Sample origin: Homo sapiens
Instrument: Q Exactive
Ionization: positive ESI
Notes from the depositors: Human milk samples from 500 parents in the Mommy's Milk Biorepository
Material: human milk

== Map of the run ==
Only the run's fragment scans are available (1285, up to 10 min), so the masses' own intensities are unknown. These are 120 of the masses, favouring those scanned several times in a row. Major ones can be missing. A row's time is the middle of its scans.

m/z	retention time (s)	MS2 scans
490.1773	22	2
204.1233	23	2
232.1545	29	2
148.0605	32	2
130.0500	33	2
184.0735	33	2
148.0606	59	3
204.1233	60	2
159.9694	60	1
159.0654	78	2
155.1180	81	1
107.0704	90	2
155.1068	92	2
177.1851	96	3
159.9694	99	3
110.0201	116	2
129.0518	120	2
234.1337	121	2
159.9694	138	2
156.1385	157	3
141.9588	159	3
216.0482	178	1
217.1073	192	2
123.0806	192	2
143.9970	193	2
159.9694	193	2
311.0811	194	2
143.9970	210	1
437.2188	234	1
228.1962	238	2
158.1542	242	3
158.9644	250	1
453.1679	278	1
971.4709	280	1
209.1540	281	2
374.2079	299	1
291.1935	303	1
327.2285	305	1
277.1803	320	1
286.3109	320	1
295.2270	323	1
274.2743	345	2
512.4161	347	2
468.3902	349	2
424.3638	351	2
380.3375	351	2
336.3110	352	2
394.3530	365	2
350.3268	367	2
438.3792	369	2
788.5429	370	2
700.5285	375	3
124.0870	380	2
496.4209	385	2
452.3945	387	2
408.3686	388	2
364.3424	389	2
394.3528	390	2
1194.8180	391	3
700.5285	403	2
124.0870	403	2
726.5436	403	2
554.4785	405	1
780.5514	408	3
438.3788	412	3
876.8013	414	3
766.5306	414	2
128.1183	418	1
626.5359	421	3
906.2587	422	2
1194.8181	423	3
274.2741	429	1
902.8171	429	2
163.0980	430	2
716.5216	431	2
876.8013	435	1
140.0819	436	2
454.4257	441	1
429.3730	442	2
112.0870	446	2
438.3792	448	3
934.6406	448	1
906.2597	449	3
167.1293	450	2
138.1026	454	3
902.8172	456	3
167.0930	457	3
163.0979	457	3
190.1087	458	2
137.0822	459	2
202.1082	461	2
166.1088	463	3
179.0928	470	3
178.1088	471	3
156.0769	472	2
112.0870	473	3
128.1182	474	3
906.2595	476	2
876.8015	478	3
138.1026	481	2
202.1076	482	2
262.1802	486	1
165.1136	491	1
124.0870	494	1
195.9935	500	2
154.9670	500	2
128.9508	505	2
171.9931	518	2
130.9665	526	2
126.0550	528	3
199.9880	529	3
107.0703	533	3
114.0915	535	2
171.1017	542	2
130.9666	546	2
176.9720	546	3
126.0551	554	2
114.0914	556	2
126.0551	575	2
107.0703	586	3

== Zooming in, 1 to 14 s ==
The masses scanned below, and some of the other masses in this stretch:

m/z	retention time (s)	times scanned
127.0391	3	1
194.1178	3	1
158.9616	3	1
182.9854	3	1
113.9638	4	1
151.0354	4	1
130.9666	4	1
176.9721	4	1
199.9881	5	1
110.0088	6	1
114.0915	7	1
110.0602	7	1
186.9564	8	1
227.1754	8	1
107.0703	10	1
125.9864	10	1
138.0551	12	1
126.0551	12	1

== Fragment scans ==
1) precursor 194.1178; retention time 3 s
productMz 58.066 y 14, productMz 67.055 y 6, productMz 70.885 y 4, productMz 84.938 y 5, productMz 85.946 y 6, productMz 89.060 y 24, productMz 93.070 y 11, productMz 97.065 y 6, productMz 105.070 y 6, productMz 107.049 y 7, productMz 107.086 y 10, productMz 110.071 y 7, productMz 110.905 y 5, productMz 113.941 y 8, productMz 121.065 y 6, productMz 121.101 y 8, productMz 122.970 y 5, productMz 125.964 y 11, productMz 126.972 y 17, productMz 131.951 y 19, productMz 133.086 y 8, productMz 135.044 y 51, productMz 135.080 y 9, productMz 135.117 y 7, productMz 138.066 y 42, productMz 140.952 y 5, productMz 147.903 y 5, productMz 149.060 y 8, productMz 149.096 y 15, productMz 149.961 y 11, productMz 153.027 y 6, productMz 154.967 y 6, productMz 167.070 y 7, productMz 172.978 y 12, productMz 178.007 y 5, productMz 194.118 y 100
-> Ion C11H16NO2+, likely [M+H]+ of C11H15NO2; structure open.
Peak assignments:
58.066: C3H8N+
67.055: C5H7+
93.070: C7H9+
97.065: C6H9O+ loss of C5H7NO
105.070: C8H9+ loss of C3H7NO2
107.049: C7H7O+ loss of C4H9NO
107.086: C8H11+ loss of C3H5NO2
121.065: C8H9O+ loss of C3H7NO
121.101: C9H13+ loss of C2H3NO2
135.044: C8H7O2+ loss of C3H9N
135.080: C9H11O+ loss of C2H5NO
135.117: C10H15+ loss of CHNO2
149.060: C9H9O2+ loss of C2H7N
149.096: C10H13O+ loss of CH3NO
194.118: C11H16NO2+ (precursor)

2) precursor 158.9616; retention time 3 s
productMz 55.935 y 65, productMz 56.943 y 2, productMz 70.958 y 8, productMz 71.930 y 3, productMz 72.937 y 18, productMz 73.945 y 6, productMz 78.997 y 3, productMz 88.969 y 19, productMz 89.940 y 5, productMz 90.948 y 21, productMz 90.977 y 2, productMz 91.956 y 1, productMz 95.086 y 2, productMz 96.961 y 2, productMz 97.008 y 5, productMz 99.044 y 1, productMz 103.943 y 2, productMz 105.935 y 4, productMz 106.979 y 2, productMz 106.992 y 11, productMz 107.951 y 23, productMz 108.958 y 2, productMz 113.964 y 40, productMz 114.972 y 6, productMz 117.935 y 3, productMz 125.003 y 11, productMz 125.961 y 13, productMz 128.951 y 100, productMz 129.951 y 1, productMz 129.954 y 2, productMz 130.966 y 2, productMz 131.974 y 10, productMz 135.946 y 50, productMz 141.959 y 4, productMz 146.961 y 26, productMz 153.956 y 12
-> Likely salt cluster ion.

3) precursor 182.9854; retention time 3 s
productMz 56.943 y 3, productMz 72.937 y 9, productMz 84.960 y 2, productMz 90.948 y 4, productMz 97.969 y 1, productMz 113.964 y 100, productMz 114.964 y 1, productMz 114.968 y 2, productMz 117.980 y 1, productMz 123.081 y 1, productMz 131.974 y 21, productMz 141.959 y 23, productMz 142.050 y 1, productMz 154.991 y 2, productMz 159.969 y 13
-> Likely inorganic or metal-containing ion.

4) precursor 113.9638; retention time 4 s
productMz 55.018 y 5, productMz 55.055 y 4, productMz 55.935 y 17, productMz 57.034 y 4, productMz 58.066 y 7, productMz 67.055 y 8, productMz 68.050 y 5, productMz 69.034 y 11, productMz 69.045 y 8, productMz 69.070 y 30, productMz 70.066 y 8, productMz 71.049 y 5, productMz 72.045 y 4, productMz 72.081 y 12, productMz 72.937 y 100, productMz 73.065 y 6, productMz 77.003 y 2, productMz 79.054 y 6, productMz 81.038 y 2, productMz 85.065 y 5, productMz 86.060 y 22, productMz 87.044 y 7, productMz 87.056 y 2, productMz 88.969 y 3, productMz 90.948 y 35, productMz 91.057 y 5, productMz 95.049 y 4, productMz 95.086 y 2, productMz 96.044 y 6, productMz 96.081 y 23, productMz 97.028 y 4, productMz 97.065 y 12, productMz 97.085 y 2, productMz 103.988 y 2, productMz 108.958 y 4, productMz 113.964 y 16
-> Probably not a sample metabolite as such: iron adduct ion, FeC2H4NO+.

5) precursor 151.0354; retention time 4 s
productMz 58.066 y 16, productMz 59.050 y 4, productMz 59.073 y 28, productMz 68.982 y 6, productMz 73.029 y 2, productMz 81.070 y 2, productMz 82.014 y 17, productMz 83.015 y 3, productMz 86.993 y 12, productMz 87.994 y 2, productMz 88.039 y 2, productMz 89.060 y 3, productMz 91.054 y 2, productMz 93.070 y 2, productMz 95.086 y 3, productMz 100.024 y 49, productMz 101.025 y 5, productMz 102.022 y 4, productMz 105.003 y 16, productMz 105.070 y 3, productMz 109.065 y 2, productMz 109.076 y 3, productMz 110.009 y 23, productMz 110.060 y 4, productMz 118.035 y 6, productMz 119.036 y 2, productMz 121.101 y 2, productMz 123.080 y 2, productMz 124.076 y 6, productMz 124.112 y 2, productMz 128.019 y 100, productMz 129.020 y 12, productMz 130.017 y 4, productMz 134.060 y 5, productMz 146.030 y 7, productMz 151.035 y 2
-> Probably not a sample metabolite as such: magnesium adduct ion, MgC5H7N2O2+. A better scan would help confirm this.

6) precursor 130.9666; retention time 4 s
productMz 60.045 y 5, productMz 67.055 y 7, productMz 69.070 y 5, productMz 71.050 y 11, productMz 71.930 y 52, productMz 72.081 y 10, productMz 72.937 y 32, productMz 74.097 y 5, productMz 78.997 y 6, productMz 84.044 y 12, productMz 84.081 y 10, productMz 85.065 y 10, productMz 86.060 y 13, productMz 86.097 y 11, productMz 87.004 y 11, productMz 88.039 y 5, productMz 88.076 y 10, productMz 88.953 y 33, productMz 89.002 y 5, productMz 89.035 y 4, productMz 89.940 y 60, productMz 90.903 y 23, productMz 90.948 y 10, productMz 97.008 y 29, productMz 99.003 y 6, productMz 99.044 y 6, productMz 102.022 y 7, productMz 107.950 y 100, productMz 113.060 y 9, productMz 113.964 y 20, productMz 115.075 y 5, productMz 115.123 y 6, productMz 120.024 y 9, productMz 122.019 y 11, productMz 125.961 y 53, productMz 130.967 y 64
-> Probably not a sample metabolite as such: iron adduct ion, FeC2H5NO2+.

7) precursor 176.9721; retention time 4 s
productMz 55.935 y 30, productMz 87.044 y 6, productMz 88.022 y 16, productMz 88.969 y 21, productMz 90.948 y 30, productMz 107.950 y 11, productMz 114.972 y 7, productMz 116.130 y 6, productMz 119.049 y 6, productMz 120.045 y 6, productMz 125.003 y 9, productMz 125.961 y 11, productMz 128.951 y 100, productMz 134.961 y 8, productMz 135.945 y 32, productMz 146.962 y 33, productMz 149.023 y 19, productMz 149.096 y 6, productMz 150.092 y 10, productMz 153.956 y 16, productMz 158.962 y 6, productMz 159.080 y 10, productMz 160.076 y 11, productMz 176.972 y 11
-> Likely inorganic or metal-containing ion.

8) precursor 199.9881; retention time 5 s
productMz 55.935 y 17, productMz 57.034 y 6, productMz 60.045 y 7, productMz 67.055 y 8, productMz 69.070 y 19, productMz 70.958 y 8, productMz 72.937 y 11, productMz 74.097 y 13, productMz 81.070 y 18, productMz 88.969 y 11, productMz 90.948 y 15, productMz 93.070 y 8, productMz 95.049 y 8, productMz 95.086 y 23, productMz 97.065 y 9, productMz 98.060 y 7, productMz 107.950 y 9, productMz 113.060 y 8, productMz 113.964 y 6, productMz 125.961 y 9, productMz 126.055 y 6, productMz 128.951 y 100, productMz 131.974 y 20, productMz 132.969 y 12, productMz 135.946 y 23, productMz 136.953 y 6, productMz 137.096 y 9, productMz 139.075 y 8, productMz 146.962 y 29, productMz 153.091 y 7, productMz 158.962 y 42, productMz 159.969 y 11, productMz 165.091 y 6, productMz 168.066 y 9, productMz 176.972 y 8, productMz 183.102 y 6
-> Probably not a sample metabolite as such: iron adduct ion, FeC5H8N2O3+.

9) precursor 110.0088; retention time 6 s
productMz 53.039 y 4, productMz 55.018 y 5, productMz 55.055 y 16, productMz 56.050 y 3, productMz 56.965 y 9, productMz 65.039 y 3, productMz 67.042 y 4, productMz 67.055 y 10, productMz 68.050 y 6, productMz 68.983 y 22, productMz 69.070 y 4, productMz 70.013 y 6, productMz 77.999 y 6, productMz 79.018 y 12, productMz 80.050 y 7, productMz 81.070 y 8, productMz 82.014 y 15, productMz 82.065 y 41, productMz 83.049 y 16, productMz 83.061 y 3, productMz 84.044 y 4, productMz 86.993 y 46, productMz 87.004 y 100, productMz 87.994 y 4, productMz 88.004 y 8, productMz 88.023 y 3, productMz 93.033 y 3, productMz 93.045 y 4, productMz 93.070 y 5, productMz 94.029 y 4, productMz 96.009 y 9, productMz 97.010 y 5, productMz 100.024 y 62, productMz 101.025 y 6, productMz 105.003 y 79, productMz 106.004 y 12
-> Probably not a sample metabolite as such: magnesium adduct ion, MgC3H4NO2+.

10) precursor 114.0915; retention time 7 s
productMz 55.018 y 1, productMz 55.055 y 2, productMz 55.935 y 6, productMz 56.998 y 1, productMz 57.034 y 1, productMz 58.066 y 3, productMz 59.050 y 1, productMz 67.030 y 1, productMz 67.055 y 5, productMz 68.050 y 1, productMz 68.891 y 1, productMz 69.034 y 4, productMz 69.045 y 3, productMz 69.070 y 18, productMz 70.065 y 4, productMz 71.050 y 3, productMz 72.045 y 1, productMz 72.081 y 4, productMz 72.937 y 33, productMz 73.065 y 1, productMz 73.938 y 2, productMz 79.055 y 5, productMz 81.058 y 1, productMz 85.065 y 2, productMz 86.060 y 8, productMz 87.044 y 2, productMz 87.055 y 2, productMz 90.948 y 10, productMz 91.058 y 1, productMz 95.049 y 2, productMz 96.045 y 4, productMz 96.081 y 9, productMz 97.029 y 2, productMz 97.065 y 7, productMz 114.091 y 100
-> Ion C6H12NO+, likely [M+H]+ of C6H11NO; structure open.
Chance of each structure for C6H11NO [M+H]+:
21% Caprolactam, OC1=NCCCCC1
3% cyclopentanecarboxamide, NC(=O)C1CCCC1
3% 2-hydroxyhexanenitrile, CCCCC(O)C#N
73% none of these
Peak assignments:
55.018: C3H3O+ loss of C3H9N
55.055: C4H7+ loss of C2H5NO
58.066: C3H8N+ loss of C3H4O
67.055: C5H7+ loss of CH5NO
68.050: C4H6N+ loss of C2H6O
69.034: C4H5O+ loss of C2H7N
69.070: C5H9+ loss of CH3NO
70.065: C4H8N+ loss of C2H4O
71.050: C4H7O+ loss of C2H5N
72.081: C4H10N+ loss of C2H2O
73.065: C4H9O+ loss of C2H3N
79.055: C6H7+ loss of H2O + NH3
85.065: C5H9O+ loss of CH3N
86.060: C4H8NO+ loss of C2H4
96.081: C6H10N+ loss of H2O
97.065: C6H9O+ loss of NH3
114.091: C6H12NO+ (precursor)

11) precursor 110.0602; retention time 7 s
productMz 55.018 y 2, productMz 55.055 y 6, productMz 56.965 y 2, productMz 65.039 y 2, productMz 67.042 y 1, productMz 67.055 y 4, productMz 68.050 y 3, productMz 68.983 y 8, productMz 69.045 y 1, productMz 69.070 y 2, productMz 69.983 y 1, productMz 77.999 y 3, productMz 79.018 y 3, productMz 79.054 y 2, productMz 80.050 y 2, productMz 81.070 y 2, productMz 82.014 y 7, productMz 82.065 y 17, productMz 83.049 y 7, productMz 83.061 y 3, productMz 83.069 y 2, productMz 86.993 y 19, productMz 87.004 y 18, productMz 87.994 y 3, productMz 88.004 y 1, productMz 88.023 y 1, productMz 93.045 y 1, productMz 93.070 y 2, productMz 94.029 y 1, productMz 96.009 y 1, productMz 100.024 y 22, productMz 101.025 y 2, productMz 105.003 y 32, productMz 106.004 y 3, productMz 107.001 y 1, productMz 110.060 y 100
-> Composition C6H8NO+; not identified further. A better scan would help confirm this.

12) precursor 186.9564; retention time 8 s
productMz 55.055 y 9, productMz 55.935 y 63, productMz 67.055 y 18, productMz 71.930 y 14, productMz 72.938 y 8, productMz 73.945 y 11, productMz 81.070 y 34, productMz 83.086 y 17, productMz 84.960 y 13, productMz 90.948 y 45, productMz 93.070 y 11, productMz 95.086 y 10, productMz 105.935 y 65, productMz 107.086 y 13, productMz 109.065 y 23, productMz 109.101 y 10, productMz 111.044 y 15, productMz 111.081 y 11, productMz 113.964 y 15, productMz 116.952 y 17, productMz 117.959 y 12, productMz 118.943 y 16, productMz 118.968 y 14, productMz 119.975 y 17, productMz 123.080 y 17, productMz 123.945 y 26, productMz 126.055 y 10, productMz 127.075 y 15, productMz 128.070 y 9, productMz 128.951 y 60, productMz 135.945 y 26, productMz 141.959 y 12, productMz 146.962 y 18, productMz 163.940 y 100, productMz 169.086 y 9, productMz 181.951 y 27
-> Likely inorganic or metal-containing ion.

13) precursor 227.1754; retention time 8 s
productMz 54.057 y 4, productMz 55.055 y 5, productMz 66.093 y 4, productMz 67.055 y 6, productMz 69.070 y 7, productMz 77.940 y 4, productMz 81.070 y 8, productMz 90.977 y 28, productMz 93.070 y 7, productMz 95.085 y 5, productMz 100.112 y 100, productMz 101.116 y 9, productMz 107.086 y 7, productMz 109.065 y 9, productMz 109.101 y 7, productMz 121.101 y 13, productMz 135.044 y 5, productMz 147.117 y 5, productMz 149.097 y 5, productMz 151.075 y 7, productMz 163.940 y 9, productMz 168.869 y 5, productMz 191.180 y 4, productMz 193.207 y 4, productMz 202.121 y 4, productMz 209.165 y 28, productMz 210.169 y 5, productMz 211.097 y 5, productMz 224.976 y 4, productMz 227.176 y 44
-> Tentative composition C12H23N2O2+.
Chance of each structure for C12H22N2O2 [M+H]+:
17% 1,8-diazacyclotetradecane-2,7-dione, O=C1CCCCC(=O)NCCCCCCN1
4% 3-(2-methylbutyl)-6-propan-2-ylpiperazine-2,5-dione, CCC(C)CC1NC(=O)C(C(C)C)NC1=O
4% 3-pentyl-6-propan-2-ylpiperazine-2,5-dione, CCCCCC1NC(=O)C(C(C)C)NC1=O
75% none of these
Peak assignments:
55.055: C4H7+
67.055: C5H7+
69.070: C5H9+
81.070: C6H9+
93.070: C7H9+
95.085: C7H11+
100.112: C6H14N+
107.086: C8H11+
109.065: C7H9O+
109.101: C8H13+
121.101: C9H13+
147.117: C11H15+
149.097: C10H13O+
209.165: C12H21N2O+ loss of H2O
227.176: C12H23N2O2+ (precursor)

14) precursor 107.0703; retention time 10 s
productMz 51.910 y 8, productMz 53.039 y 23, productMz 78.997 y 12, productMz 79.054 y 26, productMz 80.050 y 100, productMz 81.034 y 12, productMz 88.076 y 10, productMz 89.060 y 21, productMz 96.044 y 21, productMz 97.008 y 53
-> Ion C4H11O3+, likely [M+H]+ of C4H10O3; structure open. Some main peaks are unassigned, so the spectrum may be mixed.

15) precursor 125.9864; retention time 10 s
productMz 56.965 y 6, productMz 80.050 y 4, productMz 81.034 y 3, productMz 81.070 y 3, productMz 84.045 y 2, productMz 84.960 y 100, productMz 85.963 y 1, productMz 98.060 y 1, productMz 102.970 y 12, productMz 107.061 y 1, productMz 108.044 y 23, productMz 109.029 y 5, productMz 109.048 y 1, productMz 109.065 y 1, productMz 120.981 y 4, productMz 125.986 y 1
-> Probably not a sample metabolite as such: calcium adduct ion, CaC3H4NO2+.

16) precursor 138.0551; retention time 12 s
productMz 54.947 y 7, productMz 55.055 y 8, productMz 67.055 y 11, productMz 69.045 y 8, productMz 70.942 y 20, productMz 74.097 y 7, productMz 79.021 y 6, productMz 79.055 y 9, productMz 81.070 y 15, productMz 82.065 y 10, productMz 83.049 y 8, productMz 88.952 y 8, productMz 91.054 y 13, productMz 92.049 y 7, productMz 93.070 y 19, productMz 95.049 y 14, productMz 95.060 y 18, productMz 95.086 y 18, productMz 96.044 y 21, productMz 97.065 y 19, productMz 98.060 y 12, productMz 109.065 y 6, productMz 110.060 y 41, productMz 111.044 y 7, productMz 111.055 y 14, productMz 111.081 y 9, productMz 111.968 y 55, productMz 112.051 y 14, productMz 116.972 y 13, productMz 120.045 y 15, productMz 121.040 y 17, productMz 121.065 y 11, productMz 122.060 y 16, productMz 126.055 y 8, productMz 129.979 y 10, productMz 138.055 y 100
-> Tentative composition C7H8NO2+.

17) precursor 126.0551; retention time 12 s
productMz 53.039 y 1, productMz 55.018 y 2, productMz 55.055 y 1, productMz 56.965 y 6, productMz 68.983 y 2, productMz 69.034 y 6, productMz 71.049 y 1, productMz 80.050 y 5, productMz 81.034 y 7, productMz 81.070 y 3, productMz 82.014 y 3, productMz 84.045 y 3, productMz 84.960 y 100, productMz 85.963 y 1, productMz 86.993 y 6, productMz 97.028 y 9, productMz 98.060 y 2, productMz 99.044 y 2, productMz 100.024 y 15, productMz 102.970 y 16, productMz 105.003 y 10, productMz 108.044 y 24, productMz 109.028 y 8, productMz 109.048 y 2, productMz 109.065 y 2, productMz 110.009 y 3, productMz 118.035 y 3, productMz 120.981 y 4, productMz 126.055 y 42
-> Composition C6H8NO2+; not identified further. A better scan would help confirm this. Some main peaks are unassigned, so the spectrum may be mixed.

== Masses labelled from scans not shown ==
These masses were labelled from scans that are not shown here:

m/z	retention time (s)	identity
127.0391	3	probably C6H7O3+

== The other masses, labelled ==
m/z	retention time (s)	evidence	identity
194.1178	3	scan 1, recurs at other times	probably C11H15NO2 [M+H]+ (perhaps background, or a peak's tail)
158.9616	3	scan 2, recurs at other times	probably a salt cluster ion (perhaps background, or a peak's tail)
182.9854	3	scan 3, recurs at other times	probably an inorganic or metal-containing ion (perhaps background, or a peak's tail)
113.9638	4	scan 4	probably an iron adduct ion
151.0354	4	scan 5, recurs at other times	probably a magnesium adduct ion (perhaps background, or a peak's tail)
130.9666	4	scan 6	probably an iron adduct ion
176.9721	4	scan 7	probably an inorganic or metal-containing ion
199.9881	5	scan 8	probably an iron adduct ion
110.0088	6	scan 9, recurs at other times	probably a magnesium adduct ion (perhaps background, or a peak's tail)
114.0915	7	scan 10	probably C6H11NO [M+H]+
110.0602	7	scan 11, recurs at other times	probably C6H8NO+ (perhaps background, or a peak's tail)
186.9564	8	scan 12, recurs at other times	probably an inorganic or metal-containing ion (perhaps background, or a peak's tail)
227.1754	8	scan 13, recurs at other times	tentatively C12H23N2O2+ (perhaps background, or a peak's tail)
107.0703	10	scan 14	probably C4H10O3 [M+H]+ (the spectrum may be mixed)
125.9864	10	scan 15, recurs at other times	probably a calcium adduct ion (perhaps background, or a peak's tail)
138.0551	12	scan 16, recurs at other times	tentatively C7H8NO2+ (perhaps background, or a peak's tail)
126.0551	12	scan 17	probably C6H8NO2+ (the spectrum may be mixed)